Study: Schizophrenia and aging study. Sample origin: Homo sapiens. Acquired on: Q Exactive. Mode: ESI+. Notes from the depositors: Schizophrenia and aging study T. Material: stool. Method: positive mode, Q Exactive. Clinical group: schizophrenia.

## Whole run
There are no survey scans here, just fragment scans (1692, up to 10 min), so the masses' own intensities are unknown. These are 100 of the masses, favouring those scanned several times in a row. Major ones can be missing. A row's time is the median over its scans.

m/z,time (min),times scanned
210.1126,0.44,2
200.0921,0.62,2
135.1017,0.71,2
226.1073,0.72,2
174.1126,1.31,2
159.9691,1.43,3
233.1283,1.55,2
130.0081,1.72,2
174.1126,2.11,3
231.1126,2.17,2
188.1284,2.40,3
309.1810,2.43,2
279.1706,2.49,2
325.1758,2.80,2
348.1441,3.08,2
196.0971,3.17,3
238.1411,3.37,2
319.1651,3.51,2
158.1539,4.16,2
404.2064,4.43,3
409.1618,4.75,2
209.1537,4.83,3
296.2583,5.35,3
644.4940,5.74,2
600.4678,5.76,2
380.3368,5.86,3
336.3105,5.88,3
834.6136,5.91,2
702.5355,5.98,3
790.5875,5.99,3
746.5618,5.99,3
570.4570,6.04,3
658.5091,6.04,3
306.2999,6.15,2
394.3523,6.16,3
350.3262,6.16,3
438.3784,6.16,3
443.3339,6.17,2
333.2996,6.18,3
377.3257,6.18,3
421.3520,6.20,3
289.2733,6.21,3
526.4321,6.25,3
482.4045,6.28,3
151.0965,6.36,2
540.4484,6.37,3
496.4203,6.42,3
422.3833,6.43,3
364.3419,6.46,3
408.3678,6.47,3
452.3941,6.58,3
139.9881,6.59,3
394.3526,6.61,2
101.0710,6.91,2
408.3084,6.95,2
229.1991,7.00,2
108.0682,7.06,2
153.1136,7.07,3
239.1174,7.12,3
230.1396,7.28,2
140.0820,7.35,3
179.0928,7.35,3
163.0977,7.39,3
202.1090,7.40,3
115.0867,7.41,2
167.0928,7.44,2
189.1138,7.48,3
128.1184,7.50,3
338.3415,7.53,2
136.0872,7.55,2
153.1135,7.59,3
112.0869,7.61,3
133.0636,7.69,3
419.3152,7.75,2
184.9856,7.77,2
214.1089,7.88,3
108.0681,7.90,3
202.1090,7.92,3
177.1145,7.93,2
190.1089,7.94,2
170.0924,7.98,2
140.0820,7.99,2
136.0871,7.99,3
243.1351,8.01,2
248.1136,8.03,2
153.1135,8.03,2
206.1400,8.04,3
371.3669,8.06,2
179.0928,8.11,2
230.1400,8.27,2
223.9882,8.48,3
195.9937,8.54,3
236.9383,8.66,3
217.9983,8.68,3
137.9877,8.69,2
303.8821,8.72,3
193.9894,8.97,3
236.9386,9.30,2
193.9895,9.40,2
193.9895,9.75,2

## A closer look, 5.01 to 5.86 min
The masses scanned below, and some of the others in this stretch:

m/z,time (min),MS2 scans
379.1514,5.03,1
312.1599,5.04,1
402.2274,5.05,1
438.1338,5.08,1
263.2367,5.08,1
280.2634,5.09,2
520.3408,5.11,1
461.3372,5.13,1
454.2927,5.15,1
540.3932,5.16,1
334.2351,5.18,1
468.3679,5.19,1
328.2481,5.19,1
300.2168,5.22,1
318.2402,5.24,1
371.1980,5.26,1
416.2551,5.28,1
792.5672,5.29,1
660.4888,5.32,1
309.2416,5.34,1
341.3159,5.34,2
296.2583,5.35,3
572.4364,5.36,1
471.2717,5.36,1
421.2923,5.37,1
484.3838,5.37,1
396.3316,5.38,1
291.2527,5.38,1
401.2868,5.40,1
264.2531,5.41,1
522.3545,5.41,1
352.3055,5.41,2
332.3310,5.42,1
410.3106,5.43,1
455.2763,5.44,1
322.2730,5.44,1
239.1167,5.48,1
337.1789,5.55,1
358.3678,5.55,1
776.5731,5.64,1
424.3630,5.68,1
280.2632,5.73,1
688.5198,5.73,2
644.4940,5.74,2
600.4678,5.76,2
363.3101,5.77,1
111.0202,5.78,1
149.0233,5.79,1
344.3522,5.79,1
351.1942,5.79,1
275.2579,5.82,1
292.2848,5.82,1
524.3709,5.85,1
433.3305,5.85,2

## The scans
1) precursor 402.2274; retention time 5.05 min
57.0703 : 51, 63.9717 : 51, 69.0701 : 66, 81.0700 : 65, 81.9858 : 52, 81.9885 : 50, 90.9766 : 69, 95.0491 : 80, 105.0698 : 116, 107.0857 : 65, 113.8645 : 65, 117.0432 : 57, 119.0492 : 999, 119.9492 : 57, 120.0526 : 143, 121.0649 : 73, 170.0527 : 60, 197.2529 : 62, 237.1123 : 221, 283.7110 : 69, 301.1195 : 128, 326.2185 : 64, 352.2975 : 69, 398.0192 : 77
Ion formula probably C23H32NO5+. This scan alone may not settle the call. Confidence 0.78.
Fragment ions: 57.0703: C4H9+; 69.0701: C5H9+; 81.0700: C6H9+; 95.0491: C6H7O+; 105.0698: C8H9+; 107.0857: C8H11+; 119.0492: C8H7O+; 121.0649: C8H9O+; 237.1123: C13H17O4+

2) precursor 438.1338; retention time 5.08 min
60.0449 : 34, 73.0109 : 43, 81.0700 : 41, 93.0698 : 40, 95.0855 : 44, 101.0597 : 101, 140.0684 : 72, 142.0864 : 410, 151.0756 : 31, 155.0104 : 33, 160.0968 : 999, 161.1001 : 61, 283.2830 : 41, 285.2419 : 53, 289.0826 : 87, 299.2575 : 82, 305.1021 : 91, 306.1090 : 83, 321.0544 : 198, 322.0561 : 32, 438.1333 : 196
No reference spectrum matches. Ranked ion formulas (unconfirmed): C19H24N3O7S+, score 0.25. Small ions: 160.0968 C7H14NO3+, 142.0864 C7H12NO2+, 101.0597 C5H9O2+.

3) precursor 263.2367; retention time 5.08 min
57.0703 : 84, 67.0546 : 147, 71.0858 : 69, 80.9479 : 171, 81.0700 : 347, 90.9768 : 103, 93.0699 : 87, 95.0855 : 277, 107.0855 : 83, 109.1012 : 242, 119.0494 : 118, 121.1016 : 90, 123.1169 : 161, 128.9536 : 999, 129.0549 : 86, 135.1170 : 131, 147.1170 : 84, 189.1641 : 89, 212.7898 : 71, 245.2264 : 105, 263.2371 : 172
Ion formula probably C18H31O+. Confidence 0.74.
Ranked candidates for C18H30O [M+H]+: 9,12,15-octadecatrienal, CCC=CCC=CCC=CCCCCCCCC=O (0.14); other (0.86)
Fragment ions: 57.0703: C4H9+; 67.0546: C5H7+; 71.0858: C5H11+; 81.0700: C6H9+; 93.0699: C7H9+; 95.0855: C7H11+; 107.0855: C8H11+; 109.1012: C8H13+; 121.1016: C9H13+; 123.1169: C9H15+; 135.1170: C10H15+; 147.1170: C11H15+; 189.1641: C14H21+ (C4H10O lost); 245.2264: C18H29+ (H2O lost); 263.2371: C18H31O+ precursor

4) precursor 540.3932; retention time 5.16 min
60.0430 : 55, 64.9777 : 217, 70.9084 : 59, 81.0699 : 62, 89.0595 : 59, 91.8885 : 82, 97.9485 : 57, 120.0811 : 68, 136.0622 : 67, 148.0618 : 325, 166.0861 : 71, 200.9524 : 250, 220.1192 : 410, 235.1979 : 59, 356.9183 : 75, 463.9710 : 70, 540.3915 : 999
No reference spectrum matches. No confident formula. Small ions: 148.0618 C6H6N5+, 136.0622 C5H6N5+, 120.0811 C8H10N+, 89.0595 C4H9O2+, 81.0699 C6H9+.

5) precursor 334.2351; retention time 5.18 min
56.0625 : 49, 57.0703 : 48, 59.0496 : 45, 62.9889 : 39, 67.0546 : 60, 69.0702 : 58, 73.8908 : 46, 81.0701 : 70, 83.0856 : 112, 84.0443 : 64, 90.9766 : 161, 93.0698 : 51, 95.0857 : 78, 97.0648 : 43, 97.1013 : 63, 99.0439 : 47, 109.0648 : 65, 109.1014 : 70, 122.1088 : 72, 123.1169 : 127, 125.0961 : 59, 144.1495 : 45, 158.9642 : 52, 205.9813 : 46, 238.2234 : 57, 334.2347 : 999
Ion formula probably C18H33NNaO3+. Another ion of the same compound would help confirm this. Confidence 0.84.
Fragment ions: 57.0703: C4H9+; 59.0496: C3H7O+; 67.0546: C5H7+; 69.0702: C5H9+; 81.0701: C6H9+; 83.0856: C6H11+; 84.0443: C4H6NO+; 93.0698: C7H9+; 95.0857: C7H11+; 97.0648: C6H9O+; 97.1013: C7H13+; 99.0439: C5H7O2+; 109.0648: C7H9O+; 109.1014: C8H13+; 123.1169: C9H15+; 125.0961: C8H13O+; 334.2347: C18H33NNaO3+ precursor

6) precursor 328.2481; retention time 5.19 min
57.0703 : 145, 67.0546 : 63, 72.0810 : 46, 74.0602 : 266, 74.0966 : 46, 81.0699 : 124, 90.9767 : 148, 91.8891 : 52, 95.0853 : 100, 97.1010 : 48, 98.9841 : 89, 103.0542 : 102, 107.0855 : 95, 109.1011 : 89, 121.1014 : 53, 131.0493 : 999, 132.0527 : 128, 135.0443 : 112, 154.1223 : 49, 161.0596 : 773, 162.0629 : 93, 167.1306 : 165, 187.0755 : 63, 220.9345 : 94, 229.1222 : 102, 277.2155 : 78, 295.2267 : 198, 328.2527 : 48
Ion formula probably C18H34NO4+. Confidence 0.82.
Fragment ions: 57.0703: C4H9+; 67.0546: C5H7+; 81.0699: C6H9+; 95.0853: C7H11+; 97.1010: C7H13+; 103.0542: C8H7+; 107.0855: C8H11+; 109.1011: C8H13+; 121.1014: C9H13+; 131.0493: C9H7O+; 135.0443: C8H7O2+; 154.1223: C9H16NO+; 161.0596: C10H9O2+

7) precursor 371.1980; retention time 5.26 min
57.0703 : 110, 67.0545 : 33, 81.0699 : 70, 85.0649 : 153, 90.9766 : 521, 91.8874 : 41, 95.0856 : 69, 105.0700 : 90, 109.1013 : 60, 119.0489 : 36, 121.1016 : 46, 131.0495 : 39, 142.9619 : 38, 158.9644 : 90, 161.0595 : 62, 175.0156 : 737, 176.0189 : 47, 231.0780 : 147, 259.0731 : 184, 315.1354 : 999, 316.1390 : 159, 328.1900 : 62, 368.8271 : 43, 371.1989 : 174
Ion formula probably C19H32O5P+. Another ion of the same compound would help confirm this. Confidence 0.73.
Fragment ions: 57.0703: C4H9+; 81.0699: C6H9+; 85.0649: C5H9O+; 95.0856: C7H11+; 105.0700: C8H9+; 109.1013: C8H13+; 121.1016: C9H13+; 161.0595: C10H9O2+; 175.0156: C6H8O4P+; 231.0780: C10H16O4P+; 259.0731: C11H16O5P+; 315.1354: C15H24O5P+ (C4H8 lost); 371.1989: C19H32O5P+ precursor

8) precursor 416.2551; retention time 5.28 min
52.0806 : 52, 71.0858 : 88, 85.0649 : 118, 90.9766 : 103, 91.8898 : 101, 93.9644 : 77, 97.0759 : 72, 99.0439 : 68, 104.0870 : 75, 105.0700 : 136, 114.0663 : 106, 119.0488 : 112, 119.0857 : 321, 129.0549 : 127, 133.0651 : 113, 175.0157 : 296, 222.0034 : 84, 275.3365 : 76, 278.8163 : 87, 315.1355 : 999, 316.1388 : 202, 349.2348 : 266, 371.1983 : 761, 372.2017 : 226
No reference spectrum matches. No confident formula. Losses from the precursor: C2H7N to 371.1983. Small ions: 129.0549 C6H9O3+, 119.0857 C9H11+, 119.0488 C8H7O+, 114.0663 C4H8N3O+, 105.0700 C8H9+, 99.0439 C5H7O2+, 97.0759 C5H9N2+, 85.0649 C5H9O+, 71.0858 C5H11+.

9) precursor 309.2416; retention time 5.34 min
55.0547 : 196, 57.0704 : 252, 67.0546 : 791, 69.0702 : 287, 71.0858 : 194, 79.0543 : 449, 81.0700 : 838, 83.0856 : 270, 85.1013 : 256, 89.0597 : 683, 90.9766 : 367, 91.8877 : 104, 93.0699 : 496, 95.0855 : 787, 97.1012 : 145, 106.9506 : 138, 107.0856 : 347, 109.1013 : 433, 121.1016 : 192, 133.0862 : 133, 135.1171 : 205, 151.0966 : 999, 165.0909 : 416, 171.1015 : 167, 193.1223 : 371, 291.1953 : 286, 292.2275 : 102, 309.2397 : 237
The ion is C19H33O3+. Confidence 1.00.
Ranked candidates for C19H34O4 [M+H-H2O]+: Avocadyne Acetate, C#CCCCCCCCCCCCC(O)CC(O)COC(C)=O (0.11); other (0.89)
Fragment ions: 55.0547: C4H7+; 57.0704: C4H9+; 67.0546: C5H7+; 69.0702: C5H9+; 71.0858: C5H11+; 79.0543: C6H7+; 81.0700: C6H9+; 83.0856: C6H11+; 85.1013: C6H13+; 93.0699: C7H9+; 95.0855: C7H11+; 97.1012: C7H13+; 107.0856: C8H11+; 109.1013: C8H13+; 121.1016: C9H13+; 135.1171: C10H15+; 165.0909: C10H13O2+; 171.1015: C9H15O3+; 193.1223: C12H17O2+; 309.2397: C19H33O3+ precursor

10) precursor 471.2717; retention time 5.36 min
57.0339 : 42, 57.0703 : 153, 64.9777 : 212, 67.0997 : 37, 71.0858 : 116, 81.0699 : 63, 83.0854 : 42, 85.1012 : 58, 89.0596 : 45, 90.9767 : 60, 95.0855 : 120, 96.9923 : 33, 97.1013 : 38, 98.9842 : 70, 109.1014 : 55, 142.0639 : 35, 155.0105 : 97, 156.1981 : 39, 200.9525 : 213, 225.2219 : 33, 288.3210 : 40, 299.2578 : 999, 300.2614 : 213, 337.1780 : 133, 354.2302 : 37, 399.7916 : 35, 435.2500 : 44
Likely the lipid LPG 15:0 (C21H43O9P, [M+H]+). Confidence 0.88.
Fragment ions: 57.0339: C3H5O+; 57.0703: C4H9+; 71.0858: C5H11+; 81.0699: C6H9+; 83.0854: C6H11+; 85.1012: C6H13+; 89.0596: C4H9O2+; 95.0855: C7H11+; 98.9842: H4O4P+; 109.1014: C8H13+; 155.0105: C3H8O5P+; 299.2578: C18H35O3+; 337.1780: C15H30O6P+; 435.2500: C21H40O7P+ (2 H2O lost)

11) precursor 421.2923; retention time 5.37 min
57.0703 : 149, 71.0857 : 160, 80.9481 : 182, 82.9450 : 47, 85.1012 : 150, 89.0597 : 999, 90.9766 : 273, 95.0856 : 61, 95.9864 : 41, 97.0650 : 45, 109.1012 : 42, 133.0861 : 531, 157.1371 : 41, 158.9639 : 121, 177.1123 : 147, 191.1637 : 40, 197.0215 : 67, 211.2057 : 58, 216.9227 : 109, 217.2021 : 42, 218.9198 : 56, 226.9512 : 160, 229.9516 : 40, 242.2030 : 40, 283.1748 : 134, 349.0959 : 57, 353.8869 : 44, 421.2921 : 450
Ion formula probably C23H42NaO5+. This scan alone may not settle the call. Confidence 0.74.
Fragment ions: 57.0703: C4H9+; 71.0857: C5H11+; 85.1012: C6H13+; 95.0856: C7H11+; 97.0650: C6H9O+; 109.1012: C8H13+; 191.1637: C10H23O3+; 211.2057: C14H27O+; 421.2921: C23H42NaO5+ precursor

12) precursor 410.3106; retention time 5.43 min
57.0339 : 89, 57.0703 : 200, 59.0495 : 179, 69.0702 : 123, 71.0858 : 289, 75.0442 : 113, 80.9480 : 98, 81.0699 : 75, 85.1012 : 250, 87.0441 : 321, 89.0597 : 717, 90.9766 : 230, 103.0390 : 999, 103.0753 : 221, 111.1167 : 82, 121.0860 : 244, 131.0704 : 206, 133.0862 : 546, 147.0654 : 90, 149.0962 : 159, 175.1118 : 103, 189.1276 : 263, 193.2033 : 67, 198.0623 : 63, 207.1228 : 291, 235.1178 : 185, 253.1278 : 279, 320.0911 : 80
Tentatively 2-[2-[2-[2-(2-decoxyethoxy)ethoxy]ethoxy]ethoxy]acetic acid, CCCCCCCCCCOCCOCCOCCOCCOCC(=O)O or a related isomer (C20H40O7, [M+NH4]+). Confidence 0.55. Likely class: Carboxylic acids and derivatives.
Fragment ions: 57.0339: C3H5O+; 57.0703: C4H9+; 59.0495: C3H7O+; 69.0702: C5H9+; 71.0858: C5H11+; 75.0442: C3H7O2+; 81.0699: C6H9+; 85.1012: C6H13+; 87.0441: C4H7O2+; 89.0597: C4H9O2+; 103.0390: C4H7O3+; 103.0753: C5H11O2+; 111.1167: C8H15+; 121.0860: C5H13O3+; 131.0704: C6H11O3+; 133.0862: C6H13O3+; 147.0654: C6H11O4+; 149.0962: C10H13O+; 175.1118: C12H15O+; 189.1276: C13H17O+; 207.1228: C9H19O5+; 253.1278: C10H21O7+

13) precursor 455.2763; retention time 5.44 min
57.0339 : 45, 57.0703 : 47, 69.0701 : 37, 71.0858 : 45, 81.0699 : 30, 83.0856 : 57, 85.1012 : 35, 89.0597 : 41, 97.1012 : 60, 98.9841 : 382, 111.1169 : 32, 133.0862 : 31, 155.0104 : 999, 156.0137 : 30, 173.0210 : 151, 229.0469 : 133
A weak lead: LPG O-15:1, C21H43O8P, [M+H]+. Confidence 0.50.
Fragment ions: 57.0339: C3H5O+; 57.0703: C4H9+; 71.0858: C5H11+; 83.0856: C6H11+; 89.0597: C4H9O2+; 97.1012: C7H13+; 98.9841: H4O4P+; 155.0104: C3H8O5P+; 173.0210: C3H10O6P+; 229.0469: C6H14O7P+

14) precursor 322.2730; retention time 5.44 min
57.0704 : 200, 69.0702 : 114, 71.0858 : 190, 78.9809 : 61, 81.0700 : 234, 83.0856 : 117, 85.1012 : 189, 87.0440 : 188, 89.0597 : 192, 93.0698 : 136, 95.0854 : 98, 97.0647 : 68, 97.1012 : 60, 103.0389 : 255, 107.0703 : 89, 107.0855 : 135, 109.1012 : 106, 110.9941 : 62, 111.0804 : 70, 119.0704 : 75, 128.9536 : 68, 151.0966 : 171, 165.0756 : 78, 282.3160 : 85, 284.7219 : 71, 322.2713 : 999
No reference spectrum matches. No confident formula. Small ions: 119.0704 C5H11O3+, 111.0804 C7H11O+, 109.1012 C8H13+, 107.0855 C8H11+, 107.0703 C4H11O3+, 103.0389 C4H7O3+, 97.1012 C7H13+, 97.0647 C6H9O+, 95.0854 C7H11+, 93.0698 C7H9+, 89.0597 C4H9O2+, 87.0440 C4H7O2+, 85.1012 C6H13+, 83.0856 C6H11+, 81.0700 C6H9+, 71.0858 C5H11+, 69.0702 C5H9+, 57.0704 C4H9+.

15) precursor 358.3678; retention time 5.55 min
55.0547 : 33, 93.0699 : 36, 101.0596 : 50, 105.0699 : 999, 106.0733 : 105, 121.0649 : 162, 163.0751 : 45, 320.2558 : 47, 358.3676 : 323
Ion formula probably C22H48NO2+.

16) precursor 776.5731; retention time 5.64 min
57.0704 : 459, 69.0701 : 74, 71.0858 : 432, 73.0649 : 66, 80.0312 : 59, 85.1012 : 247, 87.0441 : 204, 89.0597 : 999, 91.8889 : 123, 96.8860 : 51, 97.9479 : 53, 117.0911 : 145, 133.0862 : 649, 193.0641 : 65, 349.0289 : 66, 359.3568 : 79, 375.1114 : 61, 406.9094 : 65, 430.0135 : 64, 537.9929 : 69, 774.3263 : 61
C38H82NO14+; most likely C38H78O14 as [M+NH4]+. No structure assigned. Confidence 0.90. Likely class: Organooxygen compounds.
Ranked candidates for C38H78O14 [M+NH4]+: CCCCCCCCCCCCOCCOCCOCCOCCOCCOCCOCCOCCOCCOCCOCCOCCOCCO (0.47); other (0.53)
Fragment ions: 57.0704: C4H9+; 69.0701: C5H9+; 71.0858: C5H11+; 73.0649: C4H9O+; 85.1012: C6H13+; 87.0441: C4H7O2+; 89.0597: C4H9O2+; 117.0911: C6H13O2+; 133.0862: C6H13O3+; 193.0641: C14H9O+

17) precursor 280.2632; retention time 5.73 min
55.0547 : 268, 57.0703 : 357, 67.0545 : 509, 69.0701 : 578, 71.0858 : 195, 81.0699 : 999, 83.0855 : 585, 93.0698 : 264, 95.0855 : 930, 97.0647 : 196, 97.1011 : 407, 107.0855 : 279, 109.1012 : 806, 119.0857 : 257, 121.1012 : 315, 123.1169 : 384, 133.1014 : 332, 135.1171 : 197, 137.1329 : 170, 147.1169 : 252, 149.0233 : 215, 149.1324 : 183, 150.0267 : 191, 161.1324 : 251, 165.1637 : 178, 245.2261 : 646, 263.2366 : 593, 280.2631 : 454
The ion is C18H34NO+. Confidence 1.00. Likely class: Fatty Acyls.
Fragment ions: 55.0547: C4H7+; 57.0703: C4H9+; 67.0545: C5H7+; 69.0701: C5H9+; 71.0858: C5H11+; 81.0699: C6H9+; 83.0855: C6H11+; 93.0698: C7H9+; 95.0855: C7H11+; 97.0647: C6H9O+; 97.1011: C7H13+; 107.0855: C8H11+; 109.1012: C8H13+; 119.0857: C9H11+; 121.1012: C9H13+; 123.1169: C9H15+; 133.1014: C10H13+; 135.1171: C10H15+; 137.1329: C10H17+; 147.1169: C11H15+; 149.1324: C11H17+; 165.1637: C12H21+; 245.2261: C18H29+ (H2O + NH3 lost); 263.2366: C18H31O+ (NH3 lost); 280.2631: C18H34NO+ precursor

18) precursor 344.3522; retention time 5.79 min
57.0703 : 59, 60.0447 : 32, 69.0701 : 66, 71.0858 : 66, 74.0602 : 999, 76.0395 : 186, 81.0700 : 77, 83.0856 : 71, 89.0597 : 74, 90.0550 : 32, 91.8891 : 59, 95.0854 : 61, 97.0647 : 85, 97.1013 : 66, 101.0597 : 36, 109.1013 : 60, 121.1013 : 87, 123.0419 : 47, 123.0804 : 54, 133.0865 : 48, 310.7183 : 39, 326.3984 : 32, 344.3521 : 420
Ion formula probably C21H46NO2+. Confidence 0.51.
Fragment ions: 57.0703: C4H9+; 69.0701: C5H9+; 71.0858: C5H11+; 74.0602: C3H8NO+; 76.0395: C2H6NO2+; 81.0700: C6H9+; 83.0856: C6H11+; 95.0854: C7H11+; 97.0647: C6H9O+; 97.1013: C7H13+; 109.1013: C8H13+; 121.1013: C9H13+; 344.3521: C21H46NO2+ precursor

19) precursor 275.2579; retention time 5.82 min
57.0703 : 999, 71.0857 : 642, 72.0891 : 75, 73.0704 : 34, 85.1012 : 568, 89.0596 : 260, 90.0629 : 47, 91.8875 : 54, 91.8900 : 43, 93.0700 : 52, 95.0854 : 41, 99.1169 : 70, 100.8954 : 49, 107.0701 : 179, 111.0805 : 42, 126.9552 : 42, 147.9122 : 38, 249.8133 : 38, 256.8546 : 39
Likely 2-(2-dodecoxyethoxy)ethanol, CCCCCCCCCCCCOCCOCCO or a close isomer (C16H34O3, [M+H]+). Confidence 0.75. Likely class: Organooxygen compounds.
Fragment ions: 57.0703: C4H9+; 71.0857: C5H11+; 85.1012: C6H13+; 93.0700: C7H9+; 95.0854: C7H11+; 99.1169: C7H15+; 107.0701: C4H11O3+; 111.0805: C7H11O+

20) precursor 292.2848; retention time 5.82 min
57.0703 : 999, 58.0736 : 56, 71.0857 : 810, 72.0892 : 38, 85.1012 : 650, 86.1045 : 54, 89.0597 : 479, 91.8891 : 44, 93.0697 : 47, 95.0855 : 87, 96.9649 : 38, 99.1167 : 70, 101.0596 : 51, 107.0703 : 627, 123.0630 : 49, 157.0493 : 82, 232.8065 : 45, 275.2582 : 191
Comes out with scan 19, and together they fit one molecule, C16H34O3, as [M+H]+ there and [M+NH4]+ here. Likely 2-(2-dodecoxyethoxy)ethanol, CCCCCCCCCCCCOCCOCCO or a close isomer (C16H34O3, [M+NH4]+). Confidence 0.75. Likely class: Organooxygen compounds.
Fragment ions: 57.0703: C4H9+; 71.0857: C5H11+; 85.1012: C6H13+; 93.0697: C7H9+; 95.0855: C7H11+; 99.1167: C7H15+; 101.0596: C5H9O2+; 107.0703: C4H11O3+; 275.2582: C16H35O3+ (NH3 lost)

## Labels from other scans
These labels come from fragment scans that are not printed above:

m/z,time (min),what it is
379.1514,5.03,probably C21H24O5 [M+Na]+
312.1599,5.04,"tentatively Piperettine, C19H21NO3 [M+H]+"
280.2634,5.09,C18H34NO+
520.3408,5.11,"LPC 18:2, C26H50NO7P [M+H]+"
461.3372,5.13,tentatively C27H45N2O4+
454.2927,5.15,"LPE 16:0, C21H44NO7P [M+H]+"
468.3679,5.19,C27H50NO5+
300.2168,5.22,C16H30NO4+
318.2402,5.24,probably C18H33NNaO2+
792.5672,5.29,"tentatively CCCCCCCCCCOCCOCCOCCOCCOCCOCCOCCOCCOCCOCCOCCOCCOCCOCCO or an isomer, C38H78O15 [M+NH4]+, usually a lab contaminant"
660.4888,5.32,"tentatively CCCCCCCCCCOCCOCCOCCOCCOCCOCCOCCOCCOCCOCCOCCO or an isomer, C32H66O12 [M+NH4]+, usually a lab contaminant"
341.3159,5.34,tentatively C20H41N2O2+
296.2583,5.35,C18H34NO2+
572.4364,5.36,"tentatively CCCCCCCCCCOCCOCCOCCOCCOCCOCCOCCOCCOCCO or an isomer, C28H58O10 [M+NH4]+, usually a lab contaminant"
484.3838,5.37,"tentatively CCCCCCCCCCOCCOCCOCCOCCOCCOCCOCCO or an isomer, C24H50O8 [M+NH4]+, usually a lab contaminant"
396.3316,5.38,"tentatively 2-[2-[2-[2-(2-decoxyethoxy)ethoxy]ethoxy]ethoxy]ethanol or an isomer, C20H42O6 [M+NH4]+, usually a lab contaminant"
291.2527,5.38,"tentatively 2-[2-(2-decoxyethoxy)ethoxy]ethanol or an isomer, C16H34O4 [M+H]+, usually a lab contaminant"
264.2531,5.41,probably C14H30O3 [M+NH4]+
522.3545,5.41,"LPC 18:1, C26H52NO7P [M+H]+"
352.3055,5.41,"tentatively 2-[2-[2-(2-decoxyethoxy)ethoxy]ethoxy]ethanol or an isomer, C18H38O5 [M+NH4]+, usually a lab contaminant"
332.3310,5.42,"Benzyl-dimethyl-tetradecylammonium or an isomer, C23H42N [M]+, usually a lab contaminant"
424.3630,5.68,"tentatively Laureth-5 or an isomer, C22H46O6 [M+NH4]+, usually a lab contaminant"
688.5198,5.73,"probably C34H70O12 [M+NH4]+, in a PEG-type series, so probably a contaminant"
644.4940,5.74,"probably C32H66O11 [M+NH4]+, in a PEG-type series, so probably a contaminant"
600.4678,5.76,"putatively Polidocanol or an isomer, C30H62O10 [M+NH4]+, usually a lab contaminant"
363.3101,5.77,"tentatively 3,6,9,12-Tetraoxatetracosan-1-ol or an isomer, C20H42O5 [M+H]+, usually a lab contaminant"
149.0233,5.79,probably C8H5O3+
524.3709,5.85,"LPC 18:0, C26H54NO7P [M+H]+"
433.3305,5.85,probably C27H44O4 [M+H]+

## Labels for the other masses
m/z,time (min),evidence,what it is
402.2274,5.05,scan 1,tentatively C23H32NO5+
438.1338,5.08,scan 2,not assigned
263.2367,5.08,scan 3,tentatively C18H31O+
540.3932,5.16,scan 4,not assigned
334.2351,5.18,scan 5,tentatively C18H33NNaO3+
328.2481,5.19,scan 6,tentatively C18H34NO4+
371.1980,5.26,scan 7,tentatively C19H32O5P+
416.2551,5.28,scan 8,not assigned
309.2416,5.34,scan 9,C19H33O3+
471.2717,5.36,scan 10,"likely LPG 15:0, C21H43O9P [M+H]+"
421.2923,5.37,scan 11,tentatively C23H42NaO5+
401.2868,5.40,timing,"probably [M+Na]+ of the molecule that gives 396.3316 (C20H42O6), usually a lab contaminant"
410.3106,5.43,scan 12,"tentatively 2-[2-[2-[2-(2-decoxyethoxy)ethoxy]ethoxy]ethoxy]acetic acid or an isomer, C20H40O7 [M+NH4]+, usually a lab contaminant"
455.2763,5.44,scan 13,"tentatively LPG O-15:1, C21H43O8P [M+H]+"
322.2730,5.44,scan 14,not assigned
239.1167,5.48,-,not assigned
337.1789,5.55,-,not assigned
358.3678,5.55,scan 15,tentatively C22H48NO2+
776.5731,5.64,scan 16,"probably C38H78O14 [M+NH4]+, in a PEG-type series, so probably a contaminant"
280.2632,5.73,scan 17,C18H34NO+
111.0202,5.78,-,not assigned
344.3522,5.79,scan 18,tentatively C21H46NO2+
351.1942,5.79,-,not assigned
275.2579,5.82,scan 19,"likely 2-(2-dodecoxyethoxy)ethanol or an isomer, C16H34O3 [M+H]+, usually a lab contaminant"
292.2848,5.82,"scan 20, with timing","probably [M+NH4]+ of the molecule that gives 275.2579 (likely 2-(2-dodecoxyethoxy)ethanol or an isomer), usually a lab contaminant"

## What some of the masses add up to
- At 5.38 min, 2 masses probably come from one molecule, tentatively 2-[2-[2-[2-(2-decoxyethoxy)ethoxy]ethoxy]ethoxy]ethanol or an isomer (C20H42O6), usually a lab contaminant: 396.3316 [M+NH4]+ and 401.2868 [M+Na]+.
- At 5.82 min, 2 masses probably come from one molecule, likely 2-(2-dodecoxyethoxy)ethanol or an isomer (C16H34O3), usually a lab contaminant: 275.2579 [M+H]+ and 292.2848 [M+NH4]+.